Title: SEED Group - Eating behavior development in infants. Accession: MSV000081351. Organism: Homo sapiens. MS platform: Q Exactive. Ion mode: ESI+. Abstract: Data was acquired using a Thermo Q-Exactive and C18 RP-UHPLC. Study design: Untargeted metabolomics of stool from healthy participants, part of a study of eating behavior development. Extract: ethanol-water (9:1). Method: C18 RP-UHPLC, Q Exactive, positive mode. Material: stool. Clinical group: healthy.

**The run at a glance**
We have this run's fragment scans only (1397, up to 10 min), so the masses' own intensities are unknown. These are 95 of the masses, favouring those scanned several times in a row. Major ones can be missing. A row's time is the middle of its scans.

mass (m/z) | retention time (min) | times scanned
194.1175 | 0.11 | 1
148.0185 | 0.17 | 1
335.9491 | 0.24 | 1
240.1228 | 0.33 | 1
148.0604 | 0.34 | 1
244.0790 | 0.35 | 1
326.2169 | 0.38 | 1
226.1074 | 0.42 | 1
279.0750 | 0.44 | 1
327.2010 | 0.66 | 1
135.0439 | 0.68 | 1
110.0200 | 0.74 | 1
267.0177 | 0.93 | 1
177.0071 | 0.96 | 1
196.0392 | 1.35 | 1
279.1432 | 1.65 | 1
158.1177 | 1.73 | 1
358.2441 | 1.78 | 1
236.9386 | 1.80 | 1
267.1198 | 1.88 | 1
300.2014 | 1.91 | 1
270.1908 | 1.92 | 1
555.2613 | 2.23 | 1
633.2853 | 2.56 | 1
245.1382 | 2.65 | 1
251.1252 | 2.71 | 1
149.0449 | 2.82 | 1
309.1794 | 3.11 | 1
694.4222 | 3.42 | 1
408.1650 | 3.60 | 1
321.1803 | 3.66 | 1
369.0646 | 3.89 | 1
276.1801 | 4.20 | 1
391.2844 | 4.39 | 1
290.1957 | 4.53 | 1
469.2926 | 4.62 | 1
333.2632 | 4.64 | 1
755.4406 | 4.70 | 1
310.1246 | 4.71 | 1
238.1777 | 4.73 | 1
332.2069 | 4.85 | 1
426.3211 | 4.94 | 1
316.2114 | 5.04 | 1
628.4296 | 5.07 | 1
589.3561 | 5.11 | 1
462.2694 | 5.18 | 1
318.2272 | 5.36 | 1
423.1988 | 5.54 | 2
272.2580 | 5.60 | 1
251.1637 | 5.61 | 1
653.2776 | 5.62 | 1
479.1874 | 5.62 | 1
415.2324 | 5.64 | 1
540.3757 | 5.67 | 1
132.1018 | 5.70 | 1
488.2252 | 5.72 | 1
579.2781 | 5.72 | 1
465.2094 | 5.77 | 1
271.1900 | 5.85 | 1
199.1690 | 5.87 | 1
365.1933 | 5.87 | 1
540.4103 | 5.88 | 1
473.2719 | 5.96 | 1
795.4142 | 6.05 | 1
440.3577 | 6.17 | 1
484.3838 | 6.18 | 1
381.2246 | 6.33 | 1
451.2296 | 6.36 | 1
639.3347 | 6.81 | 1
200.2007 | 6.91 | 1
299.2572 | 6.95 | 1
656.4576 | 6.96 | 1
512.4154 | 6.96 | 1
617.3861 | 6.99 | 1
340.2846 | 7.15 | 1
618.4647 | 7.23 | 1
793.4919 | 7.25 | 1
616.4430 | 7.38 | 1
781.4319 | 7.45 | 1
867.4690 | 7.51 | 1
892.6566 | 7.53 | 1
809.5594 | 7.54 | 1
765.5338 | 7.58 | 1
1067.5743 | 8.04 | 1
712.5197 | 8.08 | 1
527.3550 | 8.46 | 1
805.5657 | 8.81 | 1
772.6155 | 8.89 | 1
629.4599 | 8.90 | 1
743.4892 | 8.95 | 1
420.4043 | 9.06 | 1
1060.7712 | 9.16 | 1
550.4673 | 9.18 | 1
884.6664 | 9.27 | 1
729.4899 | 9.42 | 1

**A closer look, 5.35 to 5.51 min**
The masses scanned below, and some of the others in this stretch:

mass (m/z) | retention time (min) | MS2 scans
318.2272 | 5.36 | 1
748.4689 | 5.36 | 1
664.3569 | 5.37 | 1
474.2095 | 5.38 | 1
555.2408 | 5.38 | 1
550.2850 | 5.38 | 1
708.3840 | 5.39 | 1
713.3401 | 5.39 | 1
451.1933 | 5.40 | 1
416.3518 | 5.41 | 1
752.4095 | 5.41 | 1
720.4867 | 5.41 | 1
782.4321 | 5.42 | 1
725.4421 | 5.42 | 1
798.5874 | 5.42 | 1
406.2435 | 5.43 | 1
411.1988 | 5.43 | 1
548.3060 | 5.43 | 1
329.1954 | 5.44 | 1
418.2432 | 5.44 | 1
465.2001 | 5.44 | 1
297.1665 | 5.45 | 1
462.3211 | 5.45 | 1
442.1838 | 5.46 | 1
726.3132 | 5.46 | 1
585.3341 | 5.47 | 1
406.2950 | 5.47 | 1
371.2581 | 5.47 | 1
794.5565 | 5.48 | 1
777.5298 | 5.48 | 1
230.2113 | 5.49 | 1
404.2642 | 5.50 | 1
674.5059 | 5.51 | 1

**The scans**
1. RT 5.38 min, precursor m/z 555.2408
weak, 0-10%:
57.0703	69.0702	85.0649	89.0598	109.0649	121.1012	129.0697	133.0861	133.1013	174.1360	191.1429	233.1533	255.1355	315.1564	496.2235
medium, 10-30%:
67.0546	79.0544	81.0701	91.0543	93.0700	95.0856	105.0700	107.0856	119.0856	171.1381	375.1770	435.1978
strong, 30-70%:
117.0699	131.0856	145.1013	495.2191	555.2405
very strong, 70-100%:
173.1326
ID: Likely formula C25H40O12 ([M+Na]+, ion C25H40NaO12+). This ion alone may not settle the call.
Peak assignments:
67.0546: C5H7+
69.0702: C5H9+
79.0544: C6H7+
81.0701: C6H9+
89.0598: C4H9O2+
91.0543: C7H7+
93.0700: C7H9+
95.0856: C7H11+
105.0700: C8H9+
107.0856: C8H11+
117.0699: C9H9+
119.0856: C9H11+
131.0856: C10H11+
145.1013: C11H13+
171.1381: C10H19O2+
173.1326: C13H17+
315.1564: C17H24NaO4+
375.1770: C19H28NaO6+
435.1978: C21H32NaO8+
495.2191: C23H36NaO10+ loss of C2H4O2
555.2405: precursor

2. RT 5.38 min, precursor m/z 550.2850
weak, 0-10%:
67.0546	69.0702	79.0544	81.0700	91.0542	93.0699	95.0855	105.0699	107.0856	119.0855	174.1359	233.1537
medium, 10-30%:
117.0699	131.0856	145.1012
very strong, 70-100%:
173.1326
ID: Elutes with scan 1, and together they fit one molecule, C25H40O12, as [M+Na]+ there and [M+NH4]+ here. The ion is then C25H44NO12+.
Peak assignments:
67.0546: C5H7+
79.0544: C6H7+
81.0700: C6H9+
91.0542: C7H7+
93.0699: C7H9+
95.0855: C7H11+
105.0699: C8H9+
107.0856: C8H11+
117.0699: C9H9+
119.0855: C9H11+
131.0856: C10H11+
145.1012: C11H13+
173.1326: C13H17+
233.1537: C15H21O2+

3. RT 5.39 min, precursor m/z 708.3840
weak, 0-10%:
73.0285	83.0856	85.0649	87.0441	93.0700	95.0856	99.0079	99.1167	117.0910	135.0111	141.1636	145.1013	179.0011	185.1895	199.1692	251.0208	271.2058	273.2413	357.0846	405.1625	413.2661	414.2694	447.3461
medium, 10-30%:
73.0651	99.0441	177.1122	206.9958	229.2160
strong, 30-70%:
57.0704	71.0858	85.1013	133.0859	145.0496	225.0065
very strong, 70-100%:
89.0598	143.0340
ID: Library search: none. No formula scored well. Low-mass fragments fit 89.0598 C4H9O2+, 87.0441 C4H7O2+, 85.1013 C6H13+, 73.0651 C4H9O+, 71.0858 C5H11+, 57.0704 C4H9+. Possible markers: 89.0598 (polyethylene glycol unit).

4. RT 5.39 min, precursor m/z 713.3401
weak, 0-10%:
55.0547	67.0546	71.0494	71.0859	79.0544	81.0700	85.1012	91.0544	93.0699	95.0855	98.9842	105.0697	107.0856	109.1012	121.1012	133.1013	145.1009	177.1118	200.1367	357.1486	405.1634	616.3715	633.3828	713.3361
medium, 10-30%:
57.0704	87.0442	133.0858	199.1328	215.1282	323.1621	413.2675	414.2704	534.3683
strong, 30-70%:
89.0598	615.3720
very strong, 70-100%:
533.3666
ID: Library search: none. No formula scored well. Low-mass fragments fit 145.1009 C11H13+, 121.1012 C9H13+, 109.1012 C8H13+, 107.0856 C8H11+, 95.0855 C7H11+, 93.0699 C7H9+, 91.0544 C7H7+, 89.0598 C4H9O2+, 87.0442 C4H7O2+, 85.1012 C6H13+, 81.0700 C6H9+, 79.0544 C6H7+, 71.0859 C5H11+, 71.0494 C4H7O+, 67.0546 C5H7+, 57.0704 C4H9+. Possible markers: 89.0598 (polyethylene glycol unit).

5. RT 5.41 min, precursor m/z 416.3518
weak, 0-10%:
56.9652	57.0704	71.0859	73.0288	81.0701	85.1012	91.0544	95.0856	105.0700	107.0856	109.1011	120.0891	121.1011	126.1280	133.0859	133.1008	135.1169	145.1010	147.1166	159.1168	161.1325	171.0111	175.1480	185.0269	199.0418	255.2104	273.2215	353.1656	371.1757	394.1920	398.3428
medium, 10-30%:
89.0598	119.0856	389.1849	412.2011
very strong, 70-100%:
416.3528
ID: Ion formula C27H46NO2+; adduct and structure open. Class: Steroids and steroid derivatives.
Peak assignments:
57.0704: C4H9+
71.0859: C5H11+
73.0288: C3H5O2+
81.0701: C6H9+
85.1012: C6H13+
91.0544: C7H7+
95.0856: C7H11+
105.0700: C8H9+
107.0856: C8H11+
109.1011: C8H13+
119.0856: C9H11+
121.1011: C9H13+
126.1280: C8H16N+
135.1169: C10H15+
145.1010: C11H13+
147.1166: C11H15+
159.1168: C12H15+
161.1325: C12H17+
175.1480: C13H19+
255.2104: C19H27+
273.2215: C19H29O+
398.3428: C27H44NO+ loss of H2O
416.3528: precursor

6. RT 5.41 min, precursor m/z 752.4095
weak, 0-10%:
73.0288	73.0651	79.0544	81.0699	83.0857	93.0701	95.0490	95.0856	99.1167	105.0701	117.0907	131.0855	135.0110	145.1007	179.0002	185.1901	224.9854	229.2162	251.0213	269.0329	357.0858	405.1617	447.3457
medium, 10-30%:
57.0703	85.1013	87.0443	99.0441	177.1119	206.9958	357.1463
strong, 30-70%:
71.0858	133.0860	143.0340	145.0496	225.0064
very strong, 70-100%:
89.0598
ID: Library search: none. No formula scored well. Low-mass fragments fit 89.0598 C4H9O2+, 87.0443 C4H7O2+, 85.1013 C6H13+, 81.0699 C6H9+, 79.0544 C6H7+, 73.0651 C4H9O+, 71.0858 C5H11+, 57.0703 C4H9+. Possible markers: 89.0598 (polyethylene glycol unit).

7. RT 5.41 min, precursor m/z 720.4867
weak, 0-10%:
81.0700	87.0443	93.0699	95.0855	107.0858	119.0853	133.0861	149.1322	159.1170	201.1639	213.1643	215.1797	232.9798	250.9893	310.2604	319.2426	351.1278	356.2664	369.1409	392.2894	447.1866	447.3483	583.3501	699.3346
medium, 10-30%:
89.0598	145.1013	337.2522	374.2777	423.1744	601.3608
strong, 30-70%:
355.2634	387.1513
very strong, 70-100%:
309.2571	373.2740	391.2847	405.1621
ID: Tentative composition C37H70NO12+. The call may need more than this one scan.
Peak assignments:
81.0700: C6H9+
87.0443: C4H7O2+
89.0598: C4H9O2+
95.0855: C7H11+
107.0858: C8H11+
145.1013: C11H13+
149.1322: C11H17+
215.1797: C16H23+
309.2571: C23H33+
319.2426: C24H31+
337.2522: C24H33O+
351.1278: C14H23O10+
355.2634: C24H35O2+
369.1409: C14H25O11+
373.2740: C24H37O3+
387.1513: C14H27O12+
391.2847: C24H39O4+
405.1621: C17H27NO10+•
423.1744: C17H29NO11+•

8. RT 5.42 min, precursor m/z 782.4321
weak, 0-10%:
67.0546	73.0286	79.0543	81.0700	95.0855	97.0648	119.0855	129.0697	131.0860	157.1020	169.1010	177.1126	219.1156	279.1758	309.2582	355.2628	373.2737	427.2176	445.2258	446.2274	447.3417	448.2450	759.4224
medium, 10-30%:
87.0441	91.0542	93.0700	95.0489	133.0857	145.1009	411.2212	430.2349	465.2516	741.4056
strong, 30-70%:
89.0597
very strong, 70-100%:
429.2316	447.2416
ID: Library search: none. No formula scored well. Low-mass fragments fit 157.1020 C12H13+, 145.1009 C11H13+, 119.0855 C9H11+, 93.0700 C7H9+, 91.0542 C7H7+, 89.0597 C4H9O2+, 87.0441 C4H7O2+, 81.0700 C6H9+, 79.0543 C6H7+. Possible markers: 89.0597 (polyethylene glycol unit).

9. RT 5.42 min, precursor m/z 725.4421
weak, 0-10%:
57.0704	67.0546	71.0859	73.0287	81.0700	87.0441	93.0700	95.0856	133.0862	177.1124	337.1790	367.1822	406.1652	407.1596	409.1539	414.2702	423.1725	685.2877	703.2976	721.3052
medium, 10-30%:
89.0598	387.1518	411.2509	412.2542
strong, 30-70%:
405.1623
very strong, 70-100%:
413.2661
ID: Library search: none. No formula scored well. Low-mass fragments fit 89.0598 C4H9O2+, 87.0441 C4H7O2+. Possible markers: 89.0598 (polyethylene glycol unit).

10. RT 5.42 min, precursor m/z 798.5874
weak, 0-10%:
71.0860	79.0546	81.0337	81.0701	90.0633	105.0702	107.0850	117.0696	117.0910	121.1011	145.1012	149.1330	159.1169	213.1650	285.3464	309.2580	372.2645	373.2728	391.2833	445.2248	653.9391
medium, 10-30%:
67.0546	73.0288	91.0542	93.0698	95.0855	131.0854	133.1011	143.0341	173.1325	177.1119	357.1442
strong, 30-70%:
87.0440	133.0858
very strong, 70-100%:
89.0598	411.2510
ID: Tentative composition C48H80NO8+. This ion alone may not settle the call.
Peak assignments:
67.0546: C5H7+
71.0860: C5H11+
73.0288: C3H5O2+
79.0546: C6H7+
81.0337: C5H5O+
81.0701: C6H9+
87.0440: C4H7O2+
91.0542: C7H7+
93.0698: C7H9+
95.0855: C7H11+
105.0702: C8H9+
107.0850: C8H11+
117.0696: C9H9+
117.0910: C6H13O2+
121.1011: C9H13+
131.0854: C10H11+
143.0341: C6H7O4+
145.1012: C11H13+
149.1330: C11H17+
159.1169: C12H15+
173.1325: C13H17+
213.1650: C16H21+
309.2580: C23H33+
373.2728: C24H37O3+
391.2833: C24H39O4+
411.2510: C26H35O4+
445.2248: C25H33O7+

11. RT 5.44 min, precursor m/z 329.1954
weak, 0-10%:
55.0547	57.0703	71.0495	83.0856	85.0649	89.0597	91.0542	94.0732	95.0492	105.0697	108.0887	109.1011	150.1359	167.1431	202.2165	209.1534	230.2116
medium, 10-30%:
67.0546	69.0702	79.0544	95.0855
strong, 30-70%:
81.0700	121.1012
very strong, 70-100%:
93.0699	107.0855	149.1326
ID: Likely formula C17H28O6 ([M+H]+, ion C17H29O6+). Class: Carboxylic acids and derivatives.
Peak assignments:
55.0547: C4H7+
67.0546: C5H7+
69.0702: C5H9+
79.0544: C6H7+
81.0700: C6H9+
83.0856: C6H11+
85.0649: C5H9O+
91.0542: C7H7+
93.0699: C7H9+
95.0855: C7H11+
107.0855: C8H11+
121.1012: C9H13+
149.1326: C11H17+
209.1534: C13H21O2+

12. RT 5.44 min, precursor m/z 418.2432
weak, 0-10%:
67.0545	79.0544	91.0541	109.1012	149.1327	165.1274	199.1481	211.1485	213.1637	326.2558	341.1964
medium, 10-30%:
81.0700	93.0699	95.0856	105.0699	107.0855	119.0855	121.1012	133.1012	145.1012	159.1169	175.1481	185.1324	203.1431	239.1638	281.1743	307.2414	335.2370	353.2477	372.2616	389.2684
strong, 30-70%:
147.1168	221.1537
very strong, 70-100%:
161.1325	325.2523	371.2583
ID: Likely formula C20H32O8 ([M+NH4]+, ion C20H36NO8+).
Peak assignments:
67.0545: C5H7+
79.0544: C6H7+
81.0700: C6H9+
91.0541: C7H7+
93.0699: C7H9+
95.0856: C7H11+
105.0699: C8H9+
107.0855: C8H11+
109.1012: C8H13+
119.0855: C9H11+
121.1012: C9H13+
145.1012: C11H13+
147.1168: C11H15+
149.1327: C11H17+
159.1169: C12H15+
161.1325: C12H17+
165.1274: C11H17O+
175.1481: C13H19+
185.1324: C14H17+
199.1481: C15H19+
203.1431: C14H19O+
211.1485: C16H19+
213.1637: C16H21+
221.1537: C14H21O2+
239.1638: C14H23O3+
281.1743: C16H25O4+
341.1964: C18H29O6+ loss of C2H7NO2

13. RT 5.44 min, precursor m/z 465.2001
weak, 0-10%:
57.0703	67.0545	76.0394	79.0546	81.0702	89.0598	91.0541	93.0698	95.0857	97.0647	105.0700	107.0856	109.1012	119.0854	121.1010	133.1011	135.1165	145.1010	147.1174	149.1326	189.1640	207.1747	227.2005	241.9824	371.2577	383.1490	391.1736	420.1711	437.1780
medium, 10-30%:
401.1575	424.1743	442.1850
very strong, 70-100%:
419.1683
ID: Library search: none. No formula scored well. Low-mass fragments fit 147.1174 C11H15+, 95.0857 C7H11+, 81.0702 C6H9+.

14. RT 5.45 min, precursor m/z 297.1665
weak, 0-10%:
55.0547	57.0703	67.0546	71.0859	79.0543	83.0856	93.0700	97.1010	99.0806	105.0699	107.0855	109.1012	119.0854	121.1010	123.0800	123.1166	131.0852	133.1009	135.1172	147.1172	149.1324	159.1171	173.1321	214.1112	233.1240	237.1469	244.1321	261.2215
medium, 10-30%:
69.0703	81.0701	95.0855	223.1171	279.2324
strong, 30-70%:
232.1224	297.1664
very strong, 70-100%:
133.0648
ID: Tentative composition C14H26NaO5+. This ion alone may not settle the call.
Peak assignments:
55.0547: C4H7+
57.0703: C4H9+
67.0546: C5H7+
69.0703: C5H9+
71.0859: C5H11+
79.0543: C6H7+
81.0701: C6H9+
83.0856: C6H11+
93.0700: C7H9+
95.0855: C7H11+
97.1010: C7H13+
99.0806: C6H11O+
105.0699: C8H9+
107.0855: C8H11+
109.1012: C8H13+
119.0854: C9H11+
121.1010: C9H13+
123.1166: C9H15+
133.0648: C9H9O+
135.1172: C10H15+
147.1172: C11H15+
297.1664: precursor

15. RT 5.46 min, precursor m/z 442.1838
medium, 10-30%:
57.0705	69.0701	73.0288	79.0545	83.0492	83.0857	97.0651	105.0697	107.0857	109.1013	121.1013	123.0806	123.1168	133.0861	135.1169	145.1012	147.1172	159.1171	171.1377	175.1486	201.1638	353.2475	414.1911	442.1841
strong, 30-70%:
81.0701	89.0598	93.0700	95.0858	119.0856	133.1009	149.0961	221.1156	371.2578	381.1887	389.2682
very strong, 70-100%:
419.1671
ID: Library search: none. No formula scored well. Precursor loses CO to 414.1911. Low-mass fragments fit 159.1171 C12H15+, 147.1172 C11H15+, 145.1012 C11H13+, 135.1169 C10H15+, 123.1168 C9H15+, 121.1013 C9H13+, 119.0856 C9H11+, 109.1013 C8H13+, 107.0857 C8H11+, 105.0697 C8H9+, 97.0651 C6H9O+, 95.0858 C7H11+, 93.0700 C7H9+, 89.0598 C4H9O2+, 83.0857 C6H11+, 81.0701 C6H9+, 79.0545 C6H7+, 73.0288 C3H5O2+, 69.0701 C5H9+, 57.0705 C4H9+. Possible markers: 89.0598 (polyethylene glycol unit).

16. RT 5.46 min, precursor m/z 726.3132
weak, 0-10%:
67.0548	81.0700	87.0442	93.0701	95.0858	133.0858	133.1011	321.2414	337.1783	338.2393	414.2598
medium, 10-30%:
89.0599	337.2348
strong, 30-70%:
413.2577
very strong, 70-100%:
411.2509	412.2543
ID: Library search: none. No formula scored well. Low-mass fragments fit 89.0599 C4H9O2+, 87.0442 C4H7O2+. Possible markers: 89.0599 (polyethylene glycol unit).

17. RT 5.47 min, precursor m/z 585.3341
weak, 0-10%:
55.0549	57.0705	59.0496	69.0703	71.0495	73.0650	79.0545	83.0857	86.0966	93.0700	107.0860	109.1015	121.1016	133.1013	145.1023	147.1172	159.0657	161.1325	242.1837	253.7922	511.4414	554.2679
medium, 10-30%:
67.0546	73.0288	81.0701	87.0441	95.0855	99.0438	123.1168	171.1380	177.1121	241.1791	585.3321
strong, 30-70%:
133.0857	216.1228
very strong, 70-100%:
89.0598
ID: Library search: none. No formula scored well. Low-mass fragments fit 161.1325 C12H17+, 123.1168 C9H15+, 121.1016 C9H13+, 109.1015 C8H13+, 95.0855 C7H11+, 89.0598 C4H9O2+, 87.0441 C4H7O2+, 86.0966 C5H12N+, 83.0857 C6H11+, 81.0701 C6H9+, 79.0545 C6H7+, 73.0288 C3H5O2+, 69.0703 C5H9+, 67.0546 C5H7+, 57.0705 C4H9+. Possible markers: 89.0598 (polyethylene glycol unit).

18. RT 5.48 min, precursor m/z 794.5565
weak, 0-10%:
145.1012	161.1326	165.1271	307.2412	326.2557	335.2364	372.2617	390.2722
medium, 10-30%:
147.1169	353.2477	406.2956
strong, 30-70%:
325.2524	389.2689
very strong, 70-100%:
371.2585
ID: Likely formula C24H36O4 ([2M+NH4]+, ion C48H76NO8+). Class: Steroids and steroid derivatives. This ion alone may not settle the call.
Peak assignments:
145.1012: C11H13+
147.1169: C11H15+
307.2412: C23H31+
325.2524: C23H33O+
335.2364: C24H31O+
353.2477: C24H33O2+
371.2585: C24H35O3+
389.2689: C24H37O4+
406.2956: C24H40NO4+

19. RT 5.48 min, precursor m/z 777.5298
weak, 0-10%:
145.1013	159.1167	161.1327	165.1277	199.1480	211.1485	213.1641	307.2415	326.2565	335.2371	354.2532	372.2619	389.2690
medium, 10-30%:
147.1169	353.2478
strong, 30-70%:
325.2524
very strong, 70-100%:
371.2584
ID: Comes out with scan 18, and the two masses fit one molecule, C24H36O4, as [2M+NH4]+ there and [2M+H]+ here. So this ion is probably C48H73O8+.
Peak assignments:
145.1013: C11H13+
147.1169: C11H15+
165.1277: C11H17O+
307.2415: C23H31+
325.2524: C23H33O+
335.2371: C24H31O+
353.2478: C24H33O2+
371.2584: C24H35O3+
389.2690: C24H37O4+

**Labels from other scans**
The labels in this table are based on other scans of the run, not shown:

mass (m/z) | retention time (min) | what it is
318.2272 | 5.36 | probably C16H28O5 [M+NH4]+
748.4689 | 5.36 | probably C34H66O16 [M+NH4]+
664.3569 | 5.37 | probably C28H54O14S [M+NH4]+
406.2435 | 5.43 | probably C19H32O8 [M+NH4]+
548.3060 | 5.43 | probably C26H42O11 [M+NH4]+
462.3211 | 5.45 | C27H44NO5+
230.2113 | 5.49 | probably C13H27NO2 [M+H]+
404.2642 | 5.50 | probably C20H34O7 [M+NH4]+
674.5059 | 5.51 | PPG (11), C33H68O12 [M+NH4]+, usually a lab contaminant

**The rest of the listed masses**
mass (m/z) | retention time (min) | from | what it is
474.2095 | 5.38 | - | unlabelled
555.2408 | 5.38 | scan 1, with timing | probably [M+Na]+ of the molecule that gives 550.2850 (C25H40O12)
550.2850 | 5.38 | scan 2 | probably C25H40O12 [M+NH4]+
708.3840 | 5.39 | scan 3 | unlabelled
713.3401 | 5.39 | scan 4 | unlabelled
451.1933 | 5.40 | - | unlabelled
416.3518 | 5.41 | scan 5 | C27H46NO2+
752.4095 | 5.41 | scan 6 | unlabelled
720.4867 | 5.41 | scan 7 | tentatively C37H70NO12+
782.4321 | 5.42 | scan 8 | unlabelled
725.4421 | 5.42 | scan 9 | unlabelled
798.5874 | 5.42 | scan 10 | tentatively C48H80NO8+
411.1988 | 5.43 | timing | probably [M+Na]+ of the molecule that gives 406.2435 (C19H32O8)
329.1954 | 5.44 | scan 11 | probably C17H28O6 [M+H]+
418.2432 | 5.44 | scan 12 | probably C20H32O8 [M+NH4]+
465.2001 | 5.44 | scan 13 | unlabelled
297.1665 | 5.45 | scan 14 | tentatively C14H26NaO5+
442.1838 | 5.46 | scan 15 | unlabelled
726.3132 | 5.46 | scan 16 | unlabelled
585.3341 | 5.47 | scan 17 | unlabelled
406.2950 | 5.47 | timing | probably [M+NH4]+ of the molecule that gives 794.5565 (C24H36O4)
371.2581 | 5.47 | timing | probably [M+H-H2O]+ of the molecule that gives 794.5565 (C24H36O4)
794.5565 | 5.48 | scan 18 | probably C24H36O4 [2M+NH4]+
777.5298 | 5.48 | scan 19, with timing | probably [2M+H]+ of the molecule that gives 794.5565 (C24H36O4)

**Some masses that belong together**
- At 5.38 min, 2 masses probably come from one molecule, C25H40O12: 550.2850 [M+NH4]+ and 555.2408 [M+Na]+.
- At 5.43 min, 2 masses probably come from one molecule, C19H32O8: 406.2435 [M+NH4]+ and 411.1988 [M+Na]+.
- At 5.48 min, 4 masses probably come from one molecule, C24H36O4: 794.5565 [2M+NH4]+, 406.2950 [M+NH4]+, 371.2581 [M+H-H2O]+ and 777.5298 [2M+H]+.